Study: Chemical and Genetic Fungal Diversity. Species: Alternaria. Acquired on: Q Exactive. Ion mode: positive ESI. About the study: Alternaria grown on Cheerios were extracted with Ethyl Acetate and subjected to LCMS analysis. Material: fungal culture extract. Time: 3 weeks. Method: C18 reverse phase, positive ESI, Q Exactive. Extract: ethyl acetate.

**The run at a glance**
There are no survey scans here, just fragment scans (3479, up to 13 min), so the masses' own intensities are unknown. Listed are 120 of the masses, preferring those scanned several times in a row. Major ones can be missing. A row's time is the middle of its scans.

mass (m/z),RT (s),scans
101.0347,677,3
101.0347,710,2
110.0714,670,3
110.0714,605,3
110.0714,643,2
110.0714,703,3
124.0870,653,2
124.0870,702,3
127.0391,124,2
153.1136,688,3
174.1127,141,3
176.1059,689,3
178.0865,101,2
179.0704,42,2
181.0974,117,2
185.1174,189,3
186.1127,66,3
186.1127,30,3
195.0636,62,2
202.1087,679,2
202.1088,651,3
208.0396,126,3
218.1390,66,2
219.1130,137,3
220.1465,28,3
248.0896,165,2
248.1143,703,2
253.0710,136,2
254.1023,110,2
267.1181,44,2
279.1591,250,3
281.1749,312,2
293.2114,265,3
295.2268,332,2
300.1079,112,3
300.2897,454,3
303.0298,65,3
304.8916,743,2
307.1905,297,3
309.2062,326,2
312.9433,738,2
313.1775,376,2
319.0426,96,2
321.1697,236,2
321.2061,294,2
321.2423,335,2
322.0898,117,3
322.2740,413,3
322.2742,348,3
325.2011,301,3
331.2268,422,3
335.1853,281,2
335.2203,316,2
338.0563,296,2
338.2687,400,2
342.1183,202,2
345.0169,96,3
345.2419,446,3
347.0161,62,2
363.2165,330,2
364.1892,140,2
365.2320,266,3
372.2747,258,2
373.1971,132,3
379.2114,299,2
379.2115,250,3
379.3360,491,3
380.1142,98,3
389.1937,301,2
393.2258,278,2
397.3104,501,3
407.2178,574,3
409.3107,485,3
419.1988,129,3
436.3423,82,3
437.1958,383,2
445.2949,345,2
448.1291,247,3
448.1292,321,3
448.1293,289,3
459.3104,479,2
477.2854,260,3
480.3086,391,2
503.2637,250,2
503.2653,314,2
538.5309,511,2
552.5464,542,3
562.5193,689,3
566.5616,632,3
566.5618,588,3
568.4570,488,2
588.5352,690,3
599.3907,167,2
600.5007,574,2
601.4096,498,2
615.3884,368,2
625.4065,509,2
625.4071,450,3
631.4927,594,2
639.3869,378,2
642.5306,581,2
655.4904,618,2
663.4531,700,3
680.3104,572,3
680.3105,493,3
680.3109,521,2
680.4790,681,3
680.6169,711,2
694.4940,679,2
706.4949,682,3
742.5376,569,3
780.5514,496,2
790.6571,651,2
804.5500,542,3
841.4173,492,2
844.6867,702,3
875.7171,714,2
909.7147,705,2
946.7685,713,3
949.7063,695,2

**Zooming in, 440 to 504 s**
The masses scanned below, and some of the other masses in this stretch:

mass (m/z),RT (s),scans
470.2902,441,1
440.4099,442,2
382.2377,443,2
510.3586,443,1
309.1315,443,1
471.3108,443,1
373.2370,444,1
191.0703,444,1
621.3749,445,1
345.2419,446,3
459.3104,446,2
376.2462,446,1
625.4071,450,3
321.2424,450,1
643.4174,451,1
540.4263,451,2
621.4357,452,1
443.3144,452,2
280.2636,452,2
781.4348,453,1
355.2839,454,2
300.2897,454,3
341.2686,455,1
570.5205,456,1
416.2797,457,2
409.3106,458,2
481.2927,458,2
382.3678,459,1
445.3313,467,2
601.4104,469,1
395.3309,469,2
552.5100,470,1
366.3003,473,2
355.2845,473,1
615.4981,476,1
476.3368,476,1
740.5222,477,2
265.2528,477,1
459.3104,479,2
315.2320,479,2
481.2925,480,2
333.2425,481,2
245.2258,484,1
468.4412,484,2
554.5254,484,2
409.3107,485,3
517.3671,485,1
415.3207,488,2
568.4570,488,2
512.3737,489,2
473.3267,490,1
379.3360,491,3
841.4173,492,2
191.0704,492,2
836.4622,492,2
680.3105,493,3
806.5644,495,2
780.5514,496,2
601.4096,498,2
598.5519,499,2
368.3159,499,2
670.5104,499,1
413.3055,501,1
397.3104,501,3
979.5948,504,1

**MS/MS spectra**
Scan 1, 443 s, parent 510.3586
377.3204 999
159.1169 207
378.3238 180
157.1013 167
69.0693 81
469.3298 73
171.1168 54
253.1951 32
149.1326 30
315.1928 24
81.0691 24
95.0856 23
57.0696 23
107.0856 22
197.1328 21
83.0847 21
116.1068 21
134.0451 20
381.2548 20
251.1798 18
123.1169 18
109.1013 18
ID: Tentative composition C32H48NO4+. Estimated probability 0.88.

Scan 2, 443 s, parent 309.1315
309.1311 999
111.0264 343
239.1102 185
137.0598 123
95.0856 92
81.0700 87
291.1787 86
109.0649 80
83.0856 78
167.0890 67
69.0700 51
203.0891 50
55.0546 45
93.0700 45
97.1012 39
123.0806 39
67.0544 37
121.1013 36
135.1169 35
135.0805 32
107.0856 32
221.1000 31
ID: Tentative composition C14H22NaO6+. This scan alone may not settle the call. Estimated probability 0.70.

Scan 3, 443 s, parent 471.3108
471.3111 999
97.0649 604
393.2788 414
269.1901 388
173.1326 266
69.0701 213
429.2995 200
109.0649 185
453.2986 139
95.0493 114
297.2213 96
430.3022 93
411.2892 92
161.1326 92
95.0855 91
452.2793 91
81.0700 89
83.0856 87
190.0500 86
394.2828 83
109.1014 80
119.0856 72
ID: Losses from the precursor: C2H2O to 429.2995, C2H4O2 to 411.2892. The ion is C29H43O5+. This scan alone may not settle the call. Estimated probability 0.96.

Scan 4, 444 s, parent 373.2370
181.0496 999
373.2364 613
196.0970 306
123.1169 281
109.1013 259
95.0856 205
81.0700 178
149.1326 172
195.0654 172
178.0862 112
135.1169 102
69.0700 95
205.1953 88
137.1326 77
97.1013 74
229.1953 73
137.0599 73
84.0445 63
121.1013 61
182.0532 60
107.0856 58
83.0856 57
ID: Ion C23H33O4+, likely [M+H]+ of C23H32O4; structure open. Estimated probability 0.87.

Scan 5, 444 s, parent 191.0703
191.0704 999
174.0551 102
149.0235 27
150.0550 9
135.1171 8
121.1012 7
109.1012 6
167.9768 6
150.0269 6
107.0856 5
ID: Likely calcium adduct ion: CaC5H15N2O3+. This scan alone may not settle the call. Estimated probability 0.73.

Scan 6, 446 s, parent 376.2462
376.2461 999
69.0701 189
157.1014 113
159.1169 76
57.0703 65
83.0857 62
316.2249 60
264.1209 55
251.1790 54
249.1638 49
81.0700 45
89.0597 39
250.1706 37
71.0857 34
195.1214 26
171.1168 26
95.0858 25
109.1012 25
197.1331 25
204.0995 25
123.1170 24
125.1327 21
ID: Losses from the precursor: C2H4O2 to 316.2249. Ion C20H35NNaO4+, likely [M+Na]+ of C20H35NO4; structure open. Estimated probability 0.81.

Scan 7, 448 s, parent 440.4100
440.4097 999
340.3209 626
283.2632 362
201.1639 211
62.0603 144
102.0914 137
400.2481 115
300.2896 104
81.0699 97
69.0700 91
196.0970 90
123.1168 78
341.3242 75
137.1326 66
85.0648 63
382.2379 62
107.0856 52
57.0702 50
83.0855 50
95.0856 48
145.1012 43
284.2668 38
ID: Tentative composition C27H54NO3+. Estimated probability 0.56.
Possible structures for C27H53NO3 [M+H]+ (probability): CCCCCCCCCCCCCCCC(=O)OCCN1C(C)(C)CC(O)CC1(C)C (in silico): 14%; something else: 86%

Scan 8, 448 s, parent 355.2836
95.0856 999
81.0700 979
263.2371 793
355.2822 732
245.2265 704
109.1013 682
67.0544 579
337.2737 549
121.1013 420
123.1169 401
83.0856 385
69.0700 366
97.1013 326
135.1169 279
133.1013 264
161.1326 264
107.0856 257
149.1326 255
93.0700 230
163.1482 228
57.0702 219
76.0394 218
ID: Losses from the precursor: H2O to 337.2737. By mass alone: 123.1169 C9H15+, 109.1013 C8H13+, 95.0856 C7H11+, 81.0700 C6H9+, 67.0544 C5H7+.

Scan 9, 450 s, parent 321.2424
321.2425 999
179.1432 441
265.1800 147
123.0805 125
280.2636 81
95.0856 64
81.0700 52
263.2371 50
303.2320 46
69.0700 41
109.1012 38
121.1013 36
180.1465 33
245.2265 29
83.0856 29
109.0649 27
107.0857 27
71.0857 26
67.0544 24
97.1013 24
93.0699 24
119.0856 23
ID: Losses from the precursor: H2O to 303.2320, C4H8 to 265.1800. A weak lead: FA 20:4;O, C20H32O3, [M+H]+. Estimated probability 0.52.

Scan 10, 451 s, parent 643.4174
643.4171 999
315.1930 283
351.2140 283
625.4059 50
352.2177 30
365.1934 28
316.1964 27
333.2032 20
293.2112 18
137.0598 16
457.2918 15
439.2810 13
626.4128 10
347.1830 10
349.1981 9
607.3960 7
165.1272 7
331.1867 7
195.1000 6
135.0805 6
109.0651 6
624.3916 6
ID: Losses from the precursor: H2O to 625.4059. Ion C36H60NaO8+, likely [M+Na]+ of C36H60O8; structure open. Estimated probability 0.80.

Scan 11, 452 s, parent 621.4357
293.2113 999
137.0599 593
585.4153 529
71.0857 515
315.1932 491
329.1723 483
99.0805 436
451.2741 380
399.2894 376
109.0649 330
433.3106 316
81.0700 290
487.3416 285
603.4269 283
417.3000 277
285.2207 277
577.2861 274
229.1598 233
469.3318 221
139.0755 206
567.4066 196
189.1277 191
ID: Comes out with scan 10, and together they fit one molecule, C36H60O8, as [M+Na]+ there and [M+H]+ here. The ion is then C36H61O8+.

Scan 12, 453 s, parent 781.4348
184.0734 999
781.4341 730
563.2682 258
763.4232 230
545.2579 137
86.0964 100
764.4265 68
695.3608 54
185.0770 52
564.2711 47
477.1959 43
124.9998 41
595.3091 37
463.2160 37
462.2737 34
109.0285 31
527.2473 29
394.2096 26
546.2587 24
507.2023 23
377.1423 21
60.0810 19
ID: Losses from the precursor: H2O to 763.4232. By mass alone: 86.0964 C5H12N+.

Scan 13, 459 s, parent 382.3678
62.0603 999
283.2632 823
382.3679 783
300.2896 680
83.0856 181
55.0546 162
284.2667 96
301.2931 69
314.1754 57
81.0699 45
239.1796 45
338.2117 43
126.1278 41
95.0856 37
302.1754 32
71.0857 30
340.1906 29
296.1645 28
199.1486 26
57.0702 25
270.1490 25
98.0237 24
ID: Fragments are those of a N-acylethanolamine. Mass fits NAE 22:1, C24H47NO2, as [M+H]+.

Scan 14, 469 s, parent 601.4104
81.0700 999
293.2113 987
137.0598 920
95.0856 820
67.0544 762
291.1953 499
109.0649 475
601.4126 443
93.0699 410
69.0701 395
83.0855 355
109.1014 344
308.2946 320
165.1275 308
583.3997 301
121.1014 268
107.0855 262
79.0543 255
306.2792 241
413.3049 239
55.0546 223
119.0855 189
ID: Tentative composition C36H57O7+. Estimated probability 0.56.

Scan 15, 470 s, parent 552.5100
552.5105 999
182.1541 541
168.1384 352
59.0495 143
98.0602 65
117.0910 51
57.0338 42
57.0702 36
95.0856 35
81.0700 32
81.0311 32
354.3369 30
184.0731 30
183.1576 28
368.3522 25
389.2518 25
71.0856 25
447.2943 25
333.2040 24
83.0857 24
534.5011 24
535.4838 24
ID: Formula only (level 4): C33H65N3O3, [M+H]+.

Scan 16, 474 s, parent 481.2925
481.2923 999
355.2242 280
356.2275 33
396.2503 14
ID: Ion C28H42NaO5+, likely [M+Na]+ of C28H42O5; structure open. Estimated probability 0.84.

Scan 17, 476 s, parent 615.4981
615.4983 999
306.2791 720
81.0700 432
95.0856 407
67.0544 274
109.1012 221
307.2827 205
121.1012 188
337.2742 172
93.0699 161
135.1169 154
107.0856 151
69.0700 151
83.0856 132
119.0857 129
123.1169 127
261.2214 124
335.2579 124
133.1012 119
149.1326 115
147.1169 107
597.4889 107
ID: Losses from the precursor: H2O to 597.4889. The ion is C39H67O5+. This scan alone may not settle the call. Estimated probability 0.96.

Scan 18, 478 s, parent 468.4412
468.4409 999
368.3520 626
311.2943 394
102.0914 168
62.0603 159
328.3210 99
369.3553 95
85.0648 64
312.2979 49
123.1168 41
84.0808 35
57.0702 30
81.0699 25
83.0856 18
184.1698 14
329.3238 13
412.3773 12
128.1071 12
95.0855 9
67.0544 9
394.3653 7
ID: [M+H]+ of C29H57NO3; probably CCCCCCCCCCCCCCCCCC(=O)OCCN1C(C)(C)CC(O)CC1(C)C or a near isomer. Estimated probability 0.71.

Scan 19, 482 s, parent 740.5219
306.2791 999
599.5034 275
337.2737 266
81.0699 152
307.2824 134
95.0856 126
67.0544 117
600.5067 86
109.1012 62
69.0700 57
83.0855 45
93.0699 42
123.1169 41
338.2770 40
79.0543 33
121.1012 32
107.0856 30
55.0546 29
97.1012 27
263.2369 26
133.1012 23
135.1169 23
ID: Losses from the precursor: C2H8NO4P to 599.5034. Ion C41H75NO8P+, likely [M+H]+ of C41H74NO8P; structure open. Estimated probability 0.99.

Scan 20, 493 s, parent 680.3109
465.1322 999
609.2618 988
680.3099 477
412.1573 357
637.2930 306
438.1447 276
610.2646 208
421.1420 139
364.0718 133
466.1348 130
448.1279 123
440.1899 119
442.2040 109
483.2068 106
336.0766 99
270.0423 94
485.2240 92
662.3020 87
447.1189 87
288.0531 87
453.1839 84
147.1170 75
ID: By mass alone: 147.1170 C11H15+.

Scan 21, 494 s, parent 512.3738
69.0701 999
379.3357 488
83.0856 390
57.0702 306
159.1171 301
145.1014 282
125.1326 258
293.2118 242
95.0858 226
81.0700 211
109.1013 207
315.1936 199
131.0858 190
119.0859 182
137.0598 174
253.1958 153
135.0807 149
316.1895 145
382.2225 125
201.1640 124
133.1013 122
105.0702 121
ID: Tentative composition C32H50NO4+. Estimated probability 0.90.

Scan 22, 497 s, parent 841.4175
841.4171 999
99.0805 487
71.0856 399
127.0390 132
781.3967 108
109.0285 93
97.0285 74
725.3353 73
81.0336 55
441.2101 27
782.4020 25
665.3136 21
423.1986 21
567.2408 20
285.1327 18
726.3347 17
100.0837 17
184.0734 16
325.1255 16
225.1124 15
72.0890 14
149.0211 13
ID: Losses from the precursor: C2H4O2 to 781.3967. Tentative composition C40H66NaO17+. Estimated probability 0.64.

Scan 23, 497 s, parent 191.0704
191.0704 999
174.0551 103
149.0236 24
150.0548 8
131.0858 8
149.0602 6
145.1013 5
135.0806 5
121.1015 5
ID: Likely calcium adduct ion: CaC5H15N2O3+. Estimated probability 0.74.

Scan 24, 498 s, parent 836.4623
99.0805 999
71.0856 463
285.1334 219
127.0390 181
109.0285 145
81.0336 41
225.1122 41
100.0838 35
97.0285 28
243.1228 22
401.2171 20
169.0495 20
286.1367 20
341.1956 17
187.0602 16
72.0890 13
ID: By mass alone: 127.0390 C6H7O3+, 109.0285 C6H5O2+, 99.0805 C6H11O+, 71.0856 C5H11+.

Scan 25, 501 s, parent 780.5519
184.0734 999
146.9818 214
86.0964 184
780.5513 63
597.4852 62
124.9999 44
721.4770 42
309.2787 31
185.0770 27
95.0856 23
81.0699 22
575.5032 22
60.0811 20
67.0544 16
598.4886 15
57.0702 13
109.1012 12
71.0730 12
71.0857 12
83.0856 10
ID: Probably PC 36:5, C44H78NO8P, as [M+H]+. Estimated probability 0.82.

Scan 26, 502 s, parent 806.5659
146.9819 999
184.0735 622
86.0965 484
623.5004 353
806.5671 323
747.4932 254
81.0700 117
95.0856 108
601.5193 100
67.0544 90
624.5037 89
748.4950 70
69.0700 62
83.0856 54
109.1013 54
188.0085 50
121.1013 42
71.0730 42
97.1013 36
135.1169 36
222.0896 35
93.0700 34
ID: Losses from the precursor: C3H9N to 747.4932. Ion C44H82NNaO8P+, likely [M+Na]+ of C44H82NO8P; structure open. Estimated probability 0.83. Likely class: Glycerophospholipids.

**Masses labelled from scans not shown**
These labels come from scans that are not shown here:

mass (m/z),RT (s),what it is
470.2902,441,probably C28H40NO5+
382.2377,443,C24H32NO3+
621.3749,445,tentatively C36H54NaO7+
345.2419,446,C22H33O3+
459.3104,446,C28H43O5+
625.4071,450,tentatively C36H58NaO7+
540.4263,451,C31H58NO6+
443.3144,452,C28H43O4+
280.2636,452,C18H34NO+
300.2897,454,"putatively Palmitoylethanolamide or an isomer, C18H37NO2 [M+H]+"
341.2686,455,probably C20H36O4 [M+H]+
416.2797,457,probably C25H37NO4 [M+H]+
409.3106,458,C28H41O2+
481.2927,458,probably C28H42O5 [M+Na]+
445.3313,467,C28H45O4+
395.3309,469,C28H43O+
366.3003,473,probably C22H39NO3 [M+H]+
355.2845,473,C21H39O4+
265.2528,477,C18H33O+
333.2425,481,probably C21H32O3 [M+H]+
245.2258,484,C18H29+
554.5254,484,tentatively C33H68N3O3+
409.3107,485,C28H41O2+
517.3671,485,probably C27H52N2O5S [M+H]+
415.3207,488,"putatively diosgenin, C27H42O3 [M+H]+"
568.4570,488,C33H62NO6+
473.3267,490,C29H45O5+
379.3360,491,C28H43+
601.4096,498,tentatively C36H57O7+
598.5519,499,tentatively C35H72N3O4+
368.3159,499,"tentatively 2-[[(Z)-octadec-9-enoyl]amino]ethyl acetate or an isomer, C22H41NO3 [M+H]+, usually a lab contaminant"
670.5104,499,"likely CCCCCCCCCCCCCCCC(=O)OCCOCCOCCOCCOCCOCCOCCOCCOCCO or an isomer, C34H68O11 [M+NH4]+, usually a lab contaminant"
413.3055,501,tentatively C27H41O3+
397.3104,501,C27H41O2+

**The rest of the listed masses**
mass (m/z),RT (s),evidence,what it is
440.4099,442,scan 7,tentatively C27H54NO3+
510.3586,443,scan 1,tentatively C32H48NO4+
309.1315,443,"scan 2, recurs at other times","tentatively C14H22NaO6+ (perhaps background, or a peak's tail)"
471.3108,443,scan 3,probably C29H43O5+
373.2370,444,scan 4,probably C23H32O4 [M+H]+
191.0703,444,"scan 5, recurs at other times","probably a calcium adduct ion (perhaps background, or a peak's tail)"
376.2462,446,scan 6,probably C20H35NO4 [M+Na]+
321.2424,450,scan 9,"tentatively FA 20:4;O, C20H32O3 [M+H]+"
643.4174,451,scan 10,probably C36H60O8 [M+Na]+
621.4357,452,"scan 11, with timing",probably [M+H]+ of the molecule that gives 643.4174 (C36H60O8)
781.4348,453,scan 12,unlabelled
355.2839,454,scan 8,unlabelled
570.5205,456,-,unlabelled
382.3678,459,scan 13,"NAE 22:1, C24H47NO2 [M+H]+"
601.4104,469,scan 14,tentatively C36H57O7+
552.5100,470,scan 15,probably C33H65N3O3 [M+H]+
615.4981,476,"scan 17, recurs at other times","probably C39H67O5+ (perhaps background, or a peak's tail)"
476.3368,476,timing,probably [M+NH4]+ of the molecule that gives 481.2925 (C28H42O5)
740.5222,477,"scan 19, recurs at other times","probably C41H74NO8P [M+H]+ (perhaps background, or a peak's tail)"
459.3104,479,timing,probably [M+H]+ of the molecule that gives 481.2925 (C28H42O5)
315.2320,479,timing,probably [M+H-H2O]+ of the molecule that gives 333.2425 (C21H32O3)
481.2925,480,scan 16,probably C28H42O5 [M+Na]+
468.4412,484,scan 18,"likely CCCCCCCCCCCCCCCCCC(=O)OCCN1C(C)(C)CC(O)CC1(C)C or an isomer, C29H57NO3 [M+H]+, usually a lab contaminant"
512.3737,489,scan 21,tentatively C32H50NO4+
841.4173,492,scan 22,tentatively C40H66NaO17+
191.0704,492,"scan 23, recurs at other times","probably a calcium adduct ion (perhaps background, or a peak's tail)"
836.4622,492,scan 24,unlabelled
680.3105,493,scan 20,unlabelled
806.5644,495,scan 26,probably C44H82NO8P [M+Na]+
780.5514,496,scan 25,"likely PC 36:5, C44H78NO8P [M+H]+"
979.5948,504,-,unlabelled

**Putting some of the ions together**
- At 451 s, 2 masses probably come from one molecule, C36H60O8: 643.4174 [M+Na]+ and 621.4357 [M+H]+.
- At 480 s, 3 masses probably come from one molecule, C28H42O5: 481.2925 [M+Na]+, 459.3104 [M+H]+ and 476.3368 [M+NH4]+.
- At 481 s, 2 masses probably come from one molecule, C21H32O3: 333.2425 [M+H]+ and 315.2320 [M+H-H2O]+.